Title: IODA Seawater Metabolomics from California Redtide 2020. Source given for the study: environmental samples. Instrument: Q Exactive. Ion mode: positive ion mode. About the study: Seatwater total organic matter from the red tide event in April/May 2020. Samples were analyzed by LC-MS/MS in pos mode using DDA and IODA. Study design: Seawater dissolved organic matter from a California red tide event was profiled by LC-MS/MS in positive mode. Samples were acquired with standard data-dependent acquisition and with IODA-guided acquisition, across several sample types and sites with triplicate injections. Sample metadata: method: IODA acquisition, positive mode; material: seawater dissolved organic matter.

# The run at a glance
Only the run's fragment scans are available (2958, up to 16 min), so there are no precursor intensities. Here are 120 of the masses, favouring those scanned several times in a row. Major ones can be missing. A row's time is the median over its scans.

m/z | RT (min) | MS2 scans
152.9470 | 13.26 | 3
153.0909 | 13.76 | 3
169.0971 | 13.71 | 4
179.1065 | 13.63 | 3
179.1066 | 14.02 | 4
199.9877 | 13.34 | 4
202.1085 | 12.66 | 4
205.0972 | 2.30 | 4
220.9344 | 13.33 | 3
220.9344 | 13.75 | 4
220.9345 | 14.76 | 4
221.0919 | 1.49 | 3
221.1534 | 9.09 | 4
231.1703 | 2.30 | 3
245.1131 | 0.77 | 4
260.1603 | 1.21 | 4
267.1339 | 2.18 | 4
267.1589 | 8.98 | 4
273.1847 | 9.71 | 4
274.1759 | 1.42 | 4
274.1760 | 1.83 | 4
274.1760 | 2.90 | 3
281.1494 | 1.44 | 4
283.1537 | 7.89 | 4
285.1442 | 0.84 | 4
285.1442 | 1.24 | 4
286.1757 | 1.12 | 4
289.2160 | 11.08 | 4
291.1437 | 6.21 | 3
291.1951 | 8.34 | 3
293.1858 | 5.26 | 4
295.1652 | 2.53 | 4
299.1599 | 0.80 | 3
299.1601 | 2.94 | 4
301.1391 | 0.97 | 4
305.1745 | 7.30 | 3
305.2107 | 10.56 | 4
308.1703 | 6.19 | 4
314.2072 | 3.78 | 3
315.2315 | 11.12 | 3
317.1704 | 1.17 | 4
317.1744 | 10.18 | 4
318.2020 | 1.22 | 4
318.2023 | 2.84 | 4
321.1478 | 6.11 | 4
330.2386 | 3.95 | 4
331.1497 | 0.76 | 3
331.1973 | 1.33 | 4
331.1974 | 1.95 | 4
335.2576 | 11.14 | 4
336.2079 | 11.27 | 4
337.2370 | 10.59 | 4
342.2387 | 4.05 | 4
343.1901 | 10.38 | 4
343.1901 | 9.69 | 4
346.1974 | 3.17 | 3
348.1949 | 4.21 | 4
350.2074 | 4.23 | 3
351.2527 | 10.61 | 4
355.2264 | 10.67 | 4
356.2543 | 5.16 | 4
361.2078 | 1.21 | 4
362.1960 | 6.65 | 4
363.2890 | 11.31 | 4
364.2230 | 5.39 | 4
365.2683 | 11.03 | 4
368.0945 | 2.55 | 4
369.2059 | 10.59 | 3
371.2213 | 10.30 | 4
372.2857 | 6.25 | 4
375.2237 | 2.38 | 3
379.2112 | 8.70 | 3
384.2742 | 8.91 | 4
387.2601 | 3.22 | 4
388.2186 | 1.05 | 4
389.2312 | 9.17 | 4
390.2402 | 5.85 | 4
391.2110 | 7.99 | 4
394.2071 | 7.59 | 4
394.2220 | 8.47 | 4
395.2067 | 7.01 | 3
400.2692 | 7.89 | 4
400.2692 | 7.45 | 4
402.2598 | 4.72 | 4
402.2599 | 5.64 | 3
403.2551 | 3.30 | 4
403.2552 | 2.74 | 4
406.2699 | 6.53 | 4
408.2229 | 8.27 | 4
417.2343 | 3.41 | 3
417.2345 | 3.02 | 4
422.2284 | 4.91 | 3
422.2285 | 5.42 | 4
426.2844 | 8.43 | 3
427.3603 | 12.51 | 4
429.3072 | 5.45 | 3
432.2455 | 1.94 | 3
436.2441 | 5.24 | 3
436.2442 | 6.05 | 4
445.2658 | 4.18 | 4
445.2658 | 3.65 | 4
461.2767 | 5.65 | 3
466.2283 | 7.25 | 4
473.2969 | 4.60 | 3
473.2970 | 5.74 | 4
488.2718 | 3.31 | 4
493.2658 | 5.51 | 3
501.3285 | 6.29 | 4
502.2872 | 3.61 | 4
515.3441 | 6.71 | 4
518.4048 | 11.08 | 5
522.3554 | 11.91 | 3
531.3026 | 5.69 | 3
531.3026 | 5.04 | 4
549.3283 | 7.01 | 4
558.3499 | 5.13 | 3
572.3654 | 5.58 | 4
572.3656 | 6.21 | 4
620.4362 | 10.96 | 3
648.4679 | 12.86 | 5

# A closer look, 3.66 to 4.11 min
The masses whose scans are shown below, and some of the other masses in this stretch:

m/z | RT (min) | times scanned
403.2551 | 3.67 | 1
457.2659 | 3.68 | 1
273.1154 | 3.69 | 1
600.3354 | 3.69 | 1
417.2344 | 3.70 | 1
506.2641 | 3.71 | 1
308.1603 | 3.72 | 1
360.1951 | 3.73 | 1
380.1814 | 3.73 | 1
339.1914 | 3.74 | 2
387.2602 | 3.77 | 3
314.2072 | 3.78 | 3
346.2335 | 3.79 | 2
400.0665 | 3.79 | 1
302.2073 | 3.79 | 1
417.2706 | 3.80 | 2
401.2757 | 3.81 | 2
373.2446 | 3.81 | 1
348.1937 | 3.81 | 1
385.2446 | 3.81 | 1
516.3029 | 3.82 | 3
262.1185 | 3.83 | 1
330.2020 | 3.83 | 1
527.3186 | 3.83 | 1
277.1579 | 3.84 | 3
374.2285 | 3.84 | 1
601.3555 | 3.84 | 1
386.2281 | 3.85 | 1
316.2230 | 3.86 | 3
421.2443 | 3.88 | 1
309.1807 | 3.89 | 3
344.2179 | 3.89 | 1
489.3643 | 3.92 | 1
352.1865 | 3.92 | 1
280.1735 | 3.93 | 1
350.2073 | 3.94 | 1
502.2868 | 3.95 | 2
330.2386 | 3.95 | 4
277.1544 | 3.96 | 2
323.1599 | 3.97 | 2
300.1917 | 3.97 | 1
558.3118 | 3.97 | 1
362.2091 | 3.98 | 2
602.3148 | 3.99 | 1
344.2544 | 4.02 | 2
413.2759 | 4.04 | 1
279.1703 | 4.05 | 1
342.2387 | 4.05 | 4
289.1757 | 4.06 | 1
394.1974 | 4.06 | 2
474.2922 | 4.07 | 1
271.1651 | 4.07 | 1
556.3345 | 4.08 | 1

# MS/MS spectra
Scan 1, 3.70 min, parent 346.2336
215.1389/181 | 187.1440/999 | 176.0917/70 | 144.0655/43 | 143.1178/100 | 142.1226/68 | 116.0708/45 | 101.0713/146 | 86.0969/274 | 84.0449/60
Ion C16H32N3O5+, likely [M+H]+ of C16H31N3O5; structure open. Likely class: Polypeptides.
Peaks:
  m/z 84.0449 C4H6NO+
  m/z 86.0969 C5H12N+
  m/z 101.0713 C4H9N2O+
  m/z 116.0708 C5H10NO2+
  m/z 142.1226 C8H16NO+
  m/z 143.1178 C7H15N2O+
  m/z 144.0655 C6H10NO3+
  m/z 176.0917 C7H14NO4+
  m/z 187.1440 C9H19N2O2+
  m/z 215.1389 C10H19N2O3+
Possible structures for C16H31N3O5 [M+H]+ (probability):
  0.13 Thr-Ile-Ile, CCC(C)C(NC(=O)C(NC(=O)C(N)C(C)O)C(C)CC)C(=O)O
  0.07 Thr-Ile-Leu, CCC(C)C(NC(=O)C(N)C(C)O)C(=O)NC(CC(C)C)C(=O)O
  0.05 Thr-Leu-Ile, CCC(C)C(NC(=O)C(CC(C)C)NC(=O)C(N)C(C)O)C(=O)O
  0.75 something else

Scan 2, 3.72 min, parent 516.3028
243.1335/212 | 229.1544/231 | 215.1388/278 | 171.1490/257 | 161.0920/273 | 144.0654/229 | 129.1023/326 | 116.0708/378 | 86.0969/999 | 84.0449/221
Ion C23H42N5O8+, likely [M+H]+ of C23H41N5O8; structure open. A better scan would help confirm this.
Peaks:
  m/z 84.0449 C4H6NO+
  m/z 86.0969 C5H12N+
  m/z 116.0708 C5H10NO2+
  m/z 129.1023 C6H13N2O+
  m/z 144.0654 C6H10NO3+
  m/z 161.0920 C6H13N2O3+
  m/z 171.1490 C9H19N2O+
  m/z 215.1388 C10H19N2O3+
  m/z 229.1544 C11H21N2O3+
  m/z 243.1335 C11H19N2O4+

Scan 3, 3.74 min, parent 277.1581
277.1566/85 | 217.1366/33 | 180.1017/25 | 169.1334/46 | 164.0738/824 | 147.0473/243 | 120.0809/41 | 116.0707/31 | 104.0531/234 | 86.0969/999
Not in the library, but it fragments like Leu-met (CSCCC(NC(=O)C(N)CC(C)C)C(=O)O) offset by +14.0157 = +CH2. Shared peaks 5, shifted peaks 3. Likely C12H24N2O3S, observed as [M+H]+. Suggests one more CH2 (methylated form or homolog). The scaffold is a hypothesis.
Peaks:
  m/z 86.0969 C5H12N+
  m/z 104.0531 C4H10NS+
  m/z 116.0707 C5H10NO2+
  m/z 120.0809 C8H10N+
  m/z 147.0473 C6H11O2S+
  m/z 164.0738 C6H14NO2S+
  m/z 169.1334 C9H17N2O+
  m/z 277.1566 C12H25N2O3S+ (precursor)

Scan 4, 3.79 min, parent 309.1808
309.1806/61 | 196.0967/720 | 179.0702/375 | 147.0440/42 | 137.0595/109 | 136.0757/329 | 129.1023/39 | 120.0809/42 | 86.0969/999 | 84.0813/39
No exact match. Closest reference: Ile-Tyr, CCC(C)C(N)C(=O)NC(Cc1ccc(O)cc1)C(=O)O ([M+H]+ 295.1652), shifted by +14.0157 (+CH2). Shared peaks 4, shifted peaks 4. Likely C16H24N2O4, observed as [M+H]+. Most simply one more CH2 (methylated form or homolog), position undetermined. The link is tentative.
Peaks:
  m/z 84.0813 C5H10N+
  m/z 86.0969 C5H12N+
  m/z 120.0809 C8H10N+
  m/z 129.1023 C6H13N2O+
  m/z 136.0757 C8H10NO+
  m/z 137.0595 C8H9O2+
  m/z 147.0440 C9H7O2+
  m/z 179.0702 C10H11O3+
  m/z 196.0967 C10H14NO3+
  m/z 309.1806 C16H25N2O4+ (precursor)

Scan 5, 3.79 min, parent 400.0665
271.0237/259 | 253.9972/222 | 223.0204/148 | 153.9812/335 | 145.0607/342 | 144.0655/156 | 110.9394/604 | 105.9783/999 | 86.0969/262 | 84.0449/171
Ion C12H22N3O6S3+, likely [M+H]+ of C12H21N3O6S3; structure open.
Peaks:
  m/z 84.0449 C4H6NO+
  m/z 86.0969 C5H12N+
  m/z 105.9783 C2H4NS2+
  m/z 144.0655 C6H10NO3+
  m/z 145.0607 C5H9N2O3+
  m/z 153.9812 C2H4NO5S+
  m/z 223.0204 C6H11N2O3S2+
  m/z 253.9972 C7H12NO3S3+
  m/z 271.0237 C7H15N2O3S3+

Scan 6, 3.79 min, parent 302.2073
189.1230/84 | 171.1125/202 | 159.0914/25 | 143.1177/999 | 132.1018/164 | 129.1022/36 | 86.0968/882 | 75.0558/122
Ion C14H28N3O4+, likely [M+H]+ of C14H27N3O4; structure open.
Peaks:
  m/z 75.0558 C2H7N2O+
  m/z 86.0968 C5H12N+
  m/z 132.1018 C6H14NO2+
  m/z 143.1177 C7H15N2O+
  m/z 171.1125 C8H15N2O2+
  m/z 189.1230 C8H17N2O3+
Possible structures for C14H27N3O4 [M+H]+ (probability):
  0.17 Gly-Ile-Ile, CCC(C)C(NC(=O)C(NC(=O)CN)C(C)CC)C(=O)O
  0.05 Gly-Leu-Ile, CCC(C)C(NC(=O)C(CC(C)C)NC(=O)CN)C(=O)O
  0.04 Gly-Ile-Leu, CCC(C)C(NC(=O)CN)C(=O)NC(CC(C)C)C(=O)O
  0.74 something else

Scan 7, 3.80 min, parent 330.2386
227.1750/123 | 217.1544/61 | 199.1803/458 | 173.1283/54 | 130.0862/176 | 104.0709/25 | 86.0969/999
Ion C16H32N3O4+, likely [M+H]+ of C16H31N3O4; structure open.
Peaks:
  m/z 86.0969 C5H12N+
  m/z 130.0862 C6H12NO2+
  m/z 173.1283 C8H17N2O2+
  m/z 199.1803 C11H23N2O+
  m/z 217.1544 C10H21N2O3+
  m/z 227.1750 C12H23N2O2+

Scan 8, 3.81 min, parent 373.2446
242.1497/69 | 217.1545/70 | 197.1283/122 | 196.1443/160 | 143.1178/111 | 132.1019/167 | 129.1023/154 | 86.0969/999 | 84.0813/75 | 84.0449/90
Ion C17H33N4O5+, likely [M+H]+ of C17H32N4O5; structure open.
Peaks:
  m/z 84.0449 C4H6NO+
  m/z 84.0813 C5H10N+
  m/z 86.0969 C5H12N+
  m/z 129.1023 C6H13N2O+
  m/z 132.1019 C6H14NO2+
  m/z 143.1178 C7H15N2O+
  m/z 196.1443 C10H18N3O+
  m/z 197.1283 C10H17N2O2+
  m/z 217.1545 C10H21N2O3+
  m/z 242.1497 C11H20N3O3+

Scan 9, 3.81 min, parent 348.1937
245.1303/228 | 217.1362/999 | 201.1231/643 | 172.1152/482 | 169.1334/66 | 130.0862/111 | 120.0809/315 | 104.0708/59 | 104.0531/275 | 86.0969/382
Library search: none. No formula scored well. Low-mass fragments fit 169.1334 C9H17N2O+, 130.0862 C6H12NO2+, 120.0809 C8H10N+, 104.0708 C4H10NO2+, 86.0969 C5H12N+.

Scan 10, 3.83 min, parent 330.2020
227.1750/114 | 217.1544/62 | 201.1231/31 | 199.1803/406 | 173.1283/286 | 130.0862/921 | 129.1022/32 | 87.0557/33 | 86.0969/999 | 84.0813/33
Ion C15H28N3O5+, likely [M+H]+ of C15H27N3O5; structure open.
Peaks:
  m/z 86.0969 C5H12N+
  m/z 130.0862 C6H12NO2+
  m/z 173.1283 C8H17N2O2+
  m/z 199.1803 C11H23N2O+
  m/z 217.1544 C10H21N2O3+
  m/z 227.1750 C12H23N2O2+

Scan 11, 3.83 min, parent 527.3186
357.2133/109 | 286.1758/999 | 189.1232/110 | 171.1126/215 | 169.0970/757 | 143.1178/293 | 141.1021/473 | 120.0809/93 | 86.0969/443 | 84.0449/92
Ion formula probably C24H43N6O7+. Another ion of the same compound would help confirm this.
Peaks:
  m/z 84.0449 C4H6NO+
  m/z 86.0969 C5H12N+
  m/z 120.0809 C8H10N+
  m/z 141.1021 C7H13N2O+
  m/z 143.1178 C7H15N2O+
  m/z 169.0970 C8H13N2O2+
  m/z 171.1126 C8H15N2O2+
  m/z 189.1232 C8H17N2O3+
  m/z 286.1758 C13H24N3O4+
  m/z 357.2133 C16H29N4O5+

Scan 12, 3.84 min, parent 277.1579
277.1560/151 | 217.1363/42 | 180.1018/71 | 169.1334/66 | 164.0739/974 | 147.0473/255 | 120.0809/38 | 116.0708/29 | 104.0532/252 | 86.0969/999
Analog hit: Leu-met | CSCCC(NC(=O)C(N)CC(C)C)C(=O)O | [M+H]+ | delta +14.0157 | +CH2. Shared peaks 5, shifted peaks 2. Formula C12H24N2O3S, [M+H]+. Suggests one more CH2 (methylated form or homolog). The formula is firmer than the structure.
Peaks:
  m/z 86.0969 C5H12N+
  m/z 104.0532 C4H10NS+
  m/z 116.0708 C5H10NO2+
  m/z 120.0809 C8H10N+
  m/z 147.0473 C6H11O2S+
  m/z 164.0739 C6H14NO2S+
  m/z 169.1334 C9H17N2O+
  m/z 277.1560 C12H25N2O3S+ (precursor)

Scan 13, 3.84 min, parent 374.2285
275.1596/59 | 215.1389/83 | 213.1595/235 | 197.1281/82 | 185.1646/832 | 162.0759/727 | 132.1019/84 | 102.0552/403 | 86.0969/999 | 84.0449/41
Ion C17H32N3O6+, likely [M+H]+ of C17H31N3O6; structure open.
Peaks:
  m/z 84.0449 C4H6NO+
  m/z 86.0969 C5H12N+
  m/z 102.0552 C4H8NO2+
  m/z 132.1019 C6H14NO2+
  m/z 162.0759 C6H12NO4+
  m/z 185.1646 C10H21N2O+
  m/z 197.1281 C10H17N2O2+
  m/z 213.1595 C11H21N2O2+
  m/z 215.1389 C10H19N2O3+
  m/z 275.1596 C12H23N2O5+

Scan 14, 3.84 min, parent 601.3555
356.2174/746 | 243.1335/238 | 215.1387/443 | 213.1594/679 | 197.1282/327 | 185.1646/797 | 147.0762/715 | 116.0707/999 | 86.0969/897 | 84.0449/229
Ion C27H49N6O9+, likely [M+H]+ of C27H48N6O9; structure open.
Peaks:
  m/z 84.0449 C4H6NO+
  m/z 86.0969 C5H12N+
  m/z 116.0707 C5H10NO2+
  m/z 147.0762 C5H11N2O3+
  m/z 185.1646 C10H21N2O+
  m/z 197.1282 C10H17N2O2+
  m/z 213.1594 C11H21N2O2+
  m/z 215.1387 C10H19N2O3+
  m/z 243.1335 C11H19N2O4+

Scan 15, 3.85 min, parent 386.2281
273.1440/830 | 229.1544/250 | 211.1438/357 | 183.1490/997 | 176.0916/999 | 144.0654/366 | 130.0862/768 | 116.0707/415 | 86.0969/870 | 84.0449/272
Ion C18H32N3O6+, likely [M+H]+ of C18H31N3O6; structure open.
Peaks:
  m/z 84.0449 C4H6NO+
  m/z 86.0969 C5H12N+
  m/z 116.0707 C5H10NO2+
  m/z 130.0862 C6H12NO2+
  m/z 144.0654 C6H10NO3+
  m/z 176.0916 C7H14NO4+
  m/z 183.1490 C10H19N2O+
  m/z 211.1438 C11H19N2O2+
  m/z 229.1544 C11H21N2O3+
  m/z 273.1440 C12H21N2O5+

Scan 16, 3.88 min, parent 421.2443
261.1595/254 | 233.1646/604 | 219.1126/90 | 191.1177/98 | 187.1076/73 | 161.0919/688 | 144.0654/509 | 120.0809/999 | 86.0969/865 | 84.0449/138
Ion C21H33N4O5+, likely [M+H]+ of C21H32N4O5; structure open.
Peaks:
  m/z 84.0449 C4H6NO+
  m/z 86.0969 C5H12N+
  m/z 120.0809 C8H10N+
  m/z 144.0654 C6H10NO3+
  m/z 161.0919 C6H13N2O3+
  m/z 187.1076 C8H15N2O3+
  m/z 191.1177 C11H15N2O+
  m/z 219.1126 C12H15N2O2+
  m/z 233.1646 C14H21N2O+
  m/z 261.1595 C15H21N2O2+

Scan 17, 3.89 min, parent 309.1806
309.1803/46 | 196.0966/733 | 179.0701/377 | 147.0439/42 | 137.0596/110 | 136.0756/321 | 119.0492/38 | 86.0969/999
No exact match. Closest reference: Ile-Tyr, CCC(C)C(N)C(=O)NC(Cc1ccc(O)cc1)C(=O)O ([M+H]+ 295.1652), shifted by +14.0157 (+CH2). 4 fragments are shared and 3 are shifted. Formula C16H24N2O4, [M+H]+. Likely change: one more CH2 (methylated form or homolog). The formula is firmer than the structure.
Peaks:
  m/z 86.0969 C5H12N+
  m/z 119.0492 C8H7O+
  m/z 136.0756 C8H10NO+
  m/z 137.0596 C8H9O2+
  m/z 147.0439 C9H7O2+
  m/z 179.0701 C10H11O3+
  m/z 196.0966 C10H14NO3+
  m/z 309.1803 C16H25N2O4+ (precursor)

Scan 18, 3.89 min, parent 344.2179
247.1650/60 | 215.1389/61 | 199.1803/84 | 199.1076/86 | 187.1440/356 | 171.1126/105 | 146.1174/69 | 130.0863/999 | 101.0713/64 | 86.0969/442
Ion C16H30N3O5+, likely [M+H]+ of C16H29N3O5; structure open. Likely class: Carboxylic acids and derivatives.
Peaks:
  m/z 86.0969 C5H12N+
  m/z 101.0713 C4H9N2O+
  m/z 130.0863 C6H12NO2+
  m/z 146.1174 C7H16NO2+
  m/z 171.1126 C8H15N2O2+
  m/z 187.1440 C9H19N2O2+
  m/z 199.1076 C9H15N2O3+
  m/z 199.1803 C11H23N2O+
  m/z 215.1389 C10H19N2O3+
  m/z 247.1650 C11H23N2O4+

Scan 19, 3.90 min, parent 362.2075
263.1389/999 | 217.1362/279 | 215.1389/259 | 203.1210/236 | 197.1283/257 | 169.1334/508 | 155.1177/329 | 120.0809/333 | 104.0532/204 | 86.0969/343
Ion C19H28N3O4+, likely [M+H]+ of C19H27N3O4; structure open.
Peaks:
  m/z 86.0969 C5H12N+
  m/z 120.0809 C8H10N+
  m/z 155.1177 C8H15N2O+
  m/z 169.1334 C9H17N2O+
  m/z 197.1283 C10H17N2O2+
  m/z 215.1389 C10H19N2O3+
  m/z 263.1389 C14H19N2O3+
Possible structures for C19H27N3O4 [M+H]+ (probability):
  0.49 Val-Pro-Phe, CC(C)C(N)C(=O)N1CCCC1C(=O)NC(Cc1ccccc1)C(=O)O
  0.04 Val-Phe-Pro, CC(C)C(N)C(=O)NC(Cc1ccccc1)C(=O)N1CCCC1C(=O)O
  0.04 Phe-Pro-Val, CC(C)C(NC(=O)C1CCCN1C(=O)C(N)Cc1ccccc1)C(=O)O
  0.43 something else

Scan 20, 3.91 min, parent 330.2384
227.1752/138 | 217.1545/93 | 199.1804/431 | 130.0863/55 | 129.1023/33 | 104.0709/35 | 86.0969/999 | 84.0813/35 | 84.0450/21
Ion C16H32N3O4+, likely [M+H]+ of C16H31N3O4; structure open.
Peaks:
  m/z 86.0969 C5H12N+
  m/z 130.0863 C6H12NO2+
  m/z 199.1804 C11H23N2O+
  m/z 217.1545 C10H21N2O3+
  m/z 227.1752 C12H23N2O2+

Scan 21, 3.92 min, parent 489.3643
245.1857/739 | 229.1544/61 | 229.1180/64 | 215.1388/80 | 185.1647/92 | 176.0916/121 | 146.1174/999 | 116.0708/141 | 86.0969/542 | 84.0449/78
Ion formula C24H49N4O6+; adduct and structure open. Likely class: Carboxylic acids and derivatives.
Peaks:
  m/z 84.0449 C4H6NO+
  m/z 86.0969 C5H12N+
  m/z 116.0708 C5H10NO2+
  m/z 146.1174 C7H16NO2+
  m/z 176.0916 C7H14NO4+
  m/z 185.1647 C10H21N2O+
  m/z 215.1388 C10H19N2O3+
  m/z 229.1180 C10H17N2O4+
  m/z 229.1544 C11H21N2O3+
  m/z 245.1857 C12H25N2O3+

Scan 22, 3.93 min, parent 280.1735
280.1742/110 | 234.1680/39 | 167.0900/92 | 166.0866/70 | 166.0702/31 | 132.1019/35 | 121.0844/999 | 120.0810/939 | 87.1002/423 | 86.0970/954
Ion formula C15H23N2O3+; adduct and structure open. Likely class: Carboxylic acids and derivatives. The selected precursor is its M+1 isotope peak.

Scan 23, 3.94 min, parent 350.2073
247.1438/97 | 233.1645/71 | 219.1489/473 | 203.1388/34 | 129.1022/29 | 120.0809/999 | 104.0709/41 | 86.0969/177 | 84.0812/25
Ion C18H28N3O4+, likely [M+H]+ of C18H27N3O4; structure open.
Peaks:
  m/z 86.0969 C5H12N+
  m/z 104.0709 C4H10NO2+
  m/z 120.0809 C8H10N+
  m/z 219.1489 C13H19N2O+
  m/z 233.1645 C14H21N2O+
  m/z 247.1438 C14H19N2O2+
Possible structures for C18H27N3O4 [M+H]+ (probability):
  0.06 Leu-Phe-Ala, CC(C)CC(N)C(=O)NC(Cc1ccccc1)C(=O)NC(C)C(=O)O
  0.04 Phe-Leu-Ala, CC(C)CC(NC(=O)C(N)Cc1ccccc1)C(=O)NC(C)C(=O)O
  0.90 something else

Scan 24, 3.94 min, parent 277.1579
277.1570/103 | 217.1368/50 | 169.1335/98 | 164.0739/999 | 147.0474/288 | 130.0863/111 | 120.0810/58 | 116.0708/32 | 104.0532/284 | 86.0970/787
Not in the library, but it fragments like Leu-met (CSCCC(NC(=O)C(N)CC(C)C)C(=O)O) offset by +14.0157 = +CH2. 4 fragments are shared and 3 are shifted. Ion C12H25N2O3S+, neutral C12H24N2O3S. Treat the relationship as a lead only.
Peaks:
  m/z 86.0970 C5H12N+
  m/z 104.0532 C4H10NS+
  m/z 116.0708 C5H10NO2+
  m/z 120.0810 C8H10N+
  m/z 130.0863 C6H12NO2+
  m/z 147.0474 C6H11O2S+
  m/z 164.0739 C6H14NO2S+
  m/z 169.1335 C9H17N2O+
  m/z 277.1570 C12H25N2O3S+ (precursor)

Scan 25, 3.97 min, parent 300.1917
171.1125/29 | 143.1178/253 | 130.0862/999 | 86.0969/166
Ion C14H26N3O4+, likely [M+H]+ of C14H25N3O4; structure open.
Peaks:
  m/z 86.0969 C5H12N+
  m/z 130.0862 C6H12NO2+
  m/z 143.1178 C7H15N2O+

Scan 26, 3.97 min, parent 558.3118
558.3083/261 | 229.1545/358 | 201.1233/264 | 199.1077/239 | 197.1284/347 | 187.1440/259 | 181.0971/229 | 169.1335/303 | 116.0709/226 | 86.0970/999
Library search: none. No formula scored well. Low-mass fragments fit 169.1335 C9H17N2O+, 116.0709 C5H10NO2+, 86.0970 C5H12N+.

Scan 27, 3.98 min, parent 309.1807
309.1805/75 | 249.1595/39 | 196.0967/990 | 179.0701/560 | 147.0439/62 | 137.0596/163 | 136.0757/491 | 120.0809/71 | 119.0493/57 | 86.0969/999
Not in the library, but it fragments like Ile-Tyr (CCC(C)C(N)C(=O)NC(Cc1ccc(O)cc1)C(=O)O) offset by +14.0157 = +CH2. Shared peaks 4, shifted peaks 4. That gives C16H24N2O4 ([M+H]+). Likely change: one more CH2 (methylated form or homolog). Treat the relationship as a lead only.
Peaks:
  m/z 86.0969 C5H12N+
  m/z 119.0493 C8H7O+
  m/z 120.0809 C8H10N+
  m/z 136.0757 C8H10NO+
  m/z 137.0596 C8H9O2+
  m/z 147.0439 C9H7O2+
  m/z 179.0701 C10H11O3+
  m/z 196.0967 C10H14NO3+
  m/z 249.1595 C14H21N2O2+
  m/z 309.1805 C16H25N2O4+ (precursor)

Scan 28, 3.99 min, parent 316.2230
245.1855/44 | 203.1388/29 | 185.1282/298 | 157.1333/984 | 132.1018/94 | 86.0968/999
Ion C15H30N3O4+, likely [M+H]+ of C15H29N3O4; structure open.
Peaks:
  m/z 86.0968 C5H12N+
  m/z 132.1018 C6H14NO2+
  m/z 157.1333 C8H17N2O+
  m/z 185.1282 C9H17N2O2+
  m/z 245.1855 C12H25N2O3+
Possible structures for C15H29N3O4 [M+H]+ (probability):
  0.08 Ala-Ile-Ile, CCC(C)C(NC(=O)C(NC(=O)C(C)N)C(C)CC)C(=O)O
  0.06 Ala-Ile-Leu, CCC(C)C(NC(=O)C(C)N)C(=O)NC(CC(C)C)C(=O)O
  0.05 Ala-Leu-Ile, CCC(C)C(NC(=O)C(CC(C)C)NC(=O)C(C)N)C(=O)O
  0.03 Ala-Leu-Leu, CC(C)CC(NC(=O)C(CC(C)C)NC(=O)C(C)N)C(=O)O
  0.78 something else

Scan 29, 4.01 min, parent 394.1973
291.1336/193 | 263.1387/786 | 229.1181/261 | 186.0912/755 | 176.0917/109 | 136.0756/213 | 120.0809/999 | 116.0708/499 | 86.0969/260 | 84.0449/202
Ion C19H28N3O6+, likely [M+H]+ of C19H27N3O6; structure open.
Peaks:
  m/z 84.0449 C4H6NO+
  m/z 86.0969 C5H12N+
  m/z 116.0708 C5H10NO2+
  m/z 120.0809 C8H10N+
  m/z 136.0756 C8H10NO+
  m/z 176.0917 C7H14NO4+
  m/z 186.0912 C12H12NO+
  m/z 229.1181 C10H17N2O4+
  m/z 263.1387 C14H19N2O3+
  m/z 291.1336 C15H19N2O4+

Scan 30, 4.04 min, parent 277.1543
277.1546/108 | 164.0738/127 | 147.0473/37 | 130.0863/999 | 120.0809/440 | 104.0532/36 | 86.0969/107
Ion C15H21N2O3+, likely [M+H]+ of C15H20N2O3; structure open. Likely class: Carboxylic acids and derivatives.
Peaks:
  m/z 86.0969 C5H12N+
  m/z 120.0809 C8H10N+
  m/z 130.0863 C6H12NO2+
  m/z 277.1546 C15H21N2O3+ (precursor)
Possible structures for C15H20N2O3 [M+H]+ (probability):
  0.14 COC(=O)C1CCCN1C(=O)C(N)Cc1ccccc1 (in silico)
  0.86 something else

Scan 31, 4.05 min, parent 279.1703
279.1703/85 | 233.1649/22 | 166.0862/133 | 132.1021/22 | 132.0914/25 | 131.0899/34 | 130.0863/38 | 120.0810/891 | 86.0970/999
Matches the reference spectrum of H-Leu-Phe-OH. Formula C15H22N2O3, ion [M+H]+, structure CC(C)CC(N)C(=O)NC(Cc1ccccc1)C(=O)O. A positional isomer or stereoisomer could give the same spectrum. Compound class: Organic acids and derivatives > Carboxylic acids and derivatives.
Peaks:
  m/z 86.0970 C5H12N+
  m/z 120.0810 C8H10N+
  m/z 166.0862 C9H12NO2+
  m/z 279.1703 C15H23N2O3+ (precursor)

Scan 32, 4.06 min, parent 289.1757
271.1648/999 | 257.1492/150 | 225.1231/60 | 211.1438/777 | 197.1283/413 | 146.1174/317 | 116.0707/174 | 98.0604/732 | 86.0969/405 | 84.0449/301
Ion C13H25N2O5+, likely [M+H]+ of C13H24N2O5; structure open. Likely class: Carboxylic acids and derivatives.
Peaks:
  m/z 84.0449 C4H6NO+
  m/z 86.0969 C5H12N+
  m/z 98.0604 C5H8NO+
  m/z 116.0707 C5H10NO2+
  m/z 146.1174 C7H16NO2+
  m/z 197.1283 C10H17N2O2+
  m/z 211.1438 C11H19N2O2+
  m/z 225.1231 C11H17N2O3+
  m/z 257.1492 C12H21N2O4+
  m/z 271.1648 C13H23N2O4+
Possible structures for C13H24N2O5 [M+H]+ (probability):
  0.13 COC(=O)CCC(N)C(=O)NC(CC(C)C)C(=O)OC (in silico)
  0.87 something else

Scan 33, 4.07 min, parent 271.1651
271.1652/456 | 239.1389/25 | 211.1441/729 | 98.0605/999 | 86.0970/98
Appears at about the same time as scan 32, and the two masses fit one molecule, C13H24N2O5, as [M+H]+ there and [M+H-H2O]+ here. So this ion is probably C13H23N2O4+.
Peaks:
  m/z 86.0970 C5H12N+
  m/z 98.0605 C5H8NO+
  m/z 211.1441 C11H19N2O2+
  m/z 271.1652 C13H23N2O4+ (precursor)

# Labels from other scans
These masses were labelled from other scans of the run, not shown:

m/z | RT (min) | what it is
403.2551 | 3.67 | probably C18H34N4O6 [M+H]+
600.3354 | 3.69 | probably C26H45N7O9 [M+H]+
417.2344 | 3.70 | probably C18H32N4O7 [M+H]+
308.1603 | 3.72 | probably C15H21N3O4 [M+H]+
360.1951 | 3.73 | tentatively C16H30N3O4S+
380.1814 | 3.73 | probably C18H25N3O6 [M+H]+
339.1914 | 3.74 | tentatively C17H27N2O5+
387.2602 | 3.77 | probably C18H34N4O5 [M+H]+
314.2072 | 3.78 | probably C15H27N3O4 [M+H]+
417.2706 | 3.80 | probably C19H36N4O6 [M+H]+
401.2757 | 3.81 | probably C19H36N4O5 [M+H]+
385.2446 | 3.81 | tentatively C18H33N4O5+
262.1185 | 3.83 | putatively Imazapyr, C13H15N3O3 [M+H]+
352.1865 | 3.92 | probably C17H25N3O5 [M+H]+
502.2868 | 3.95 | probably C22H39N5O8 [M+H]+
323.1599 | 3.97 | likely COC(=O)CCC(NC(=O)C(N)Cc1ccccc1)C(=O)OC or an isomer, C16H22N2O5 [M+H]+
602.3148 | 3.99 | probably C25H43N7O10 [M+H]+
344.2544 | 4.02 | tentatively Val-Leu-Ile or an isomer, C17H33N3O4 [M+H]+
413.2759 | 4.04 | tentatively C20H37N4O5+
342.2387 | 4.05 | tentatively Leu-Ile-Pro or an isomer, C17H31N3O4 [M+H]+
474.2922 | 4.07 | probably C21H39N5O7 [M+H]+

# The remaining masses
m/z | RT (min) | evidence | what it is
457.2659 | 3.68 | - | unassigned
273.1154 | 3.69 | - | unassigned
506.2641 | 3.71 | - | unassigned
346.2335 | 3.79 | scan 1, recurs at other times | probably C16H31N3O5 [M+H]+ (perhaps background, or a peak's tail)
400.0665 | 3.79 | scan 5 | probably C12H21N3O6S3 [M+H]+
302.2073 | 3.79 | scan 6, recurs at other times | probably C14H27N3O4 [M+H]+ (perhaps background, or a peak's tail)
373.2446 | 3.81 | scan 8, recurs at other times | probably C17H32N4O5 [M+H]+ (perhaps background, or a peak's tail)
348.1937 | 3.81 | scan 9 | unassigned
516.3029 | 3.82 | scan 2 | probably C23H41N5O8 [M+H]+
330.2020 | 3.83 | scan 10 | probably C15H27N3O5 [M+H]+
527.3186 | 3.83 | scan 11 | tentatively C24H43N6O7+
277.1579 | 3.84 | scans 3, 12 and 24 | probably C12H24N2O3S [M+H]+
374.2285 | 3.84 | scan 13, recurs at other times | probably C17H31N3O6 [M+H]+ (perhaps background, or a peak's tail)
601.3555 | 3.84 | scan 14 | probably C27H48N6O9 [M+H]+
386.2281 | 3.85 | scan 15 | probably C18H31N3O6 [M+H]+
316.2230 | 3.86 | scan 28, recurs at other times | probably C15H29N3O4 [M+H]+ (perhaps background, or a peak's tail)
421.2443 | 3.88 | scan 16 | probably C21H32N4O5 [M+H]+
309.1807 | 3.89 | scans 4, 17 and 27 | probably C16H24N2O4 [M+H]+
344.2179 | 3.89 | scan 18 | probably C16H29N3O5 [M+H]+
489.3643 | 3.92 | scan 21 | C24H49N4O6+
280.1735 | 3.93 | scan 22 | perhaps an isotope peak of C15H23N2O3+
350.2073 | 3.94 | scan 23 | probably C18H27N3O4 [M+H]+
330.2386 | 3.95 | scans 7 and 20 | probably C16H31N3O4 [M+H]+
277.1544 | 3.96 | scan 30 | probably C15H20N2O3 [M+H]+
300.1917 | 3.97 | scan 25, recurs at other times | probably C14H25N3O4 [M+H]+ (perhaps background, or a peak's tail)
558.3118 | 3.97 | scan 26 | unassigned
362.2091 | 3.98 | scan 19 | probably C19H27N3O4 [M+H]+
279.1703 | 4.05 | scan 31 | putatively H-Leu-Phe-OH or an isomer, C15H22N2O3 [M+H]+
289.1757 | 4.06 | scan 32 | probably C13H24N2O5 [M+H]+
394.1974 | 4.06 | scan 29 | probably C19H27N3O6 [M+H]+
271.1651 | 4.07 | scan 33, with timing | probably [M+H-H2O]+ of the molecule that gives 289.1757 (C13H24N2O5)
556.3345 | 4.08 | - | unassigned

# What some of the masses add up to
- At 4.06 min, 2 masses probably come from one molecule, C13H24N2O5: 289.1757 [M+H]+ and 271.1651 [M+H-H2O]+.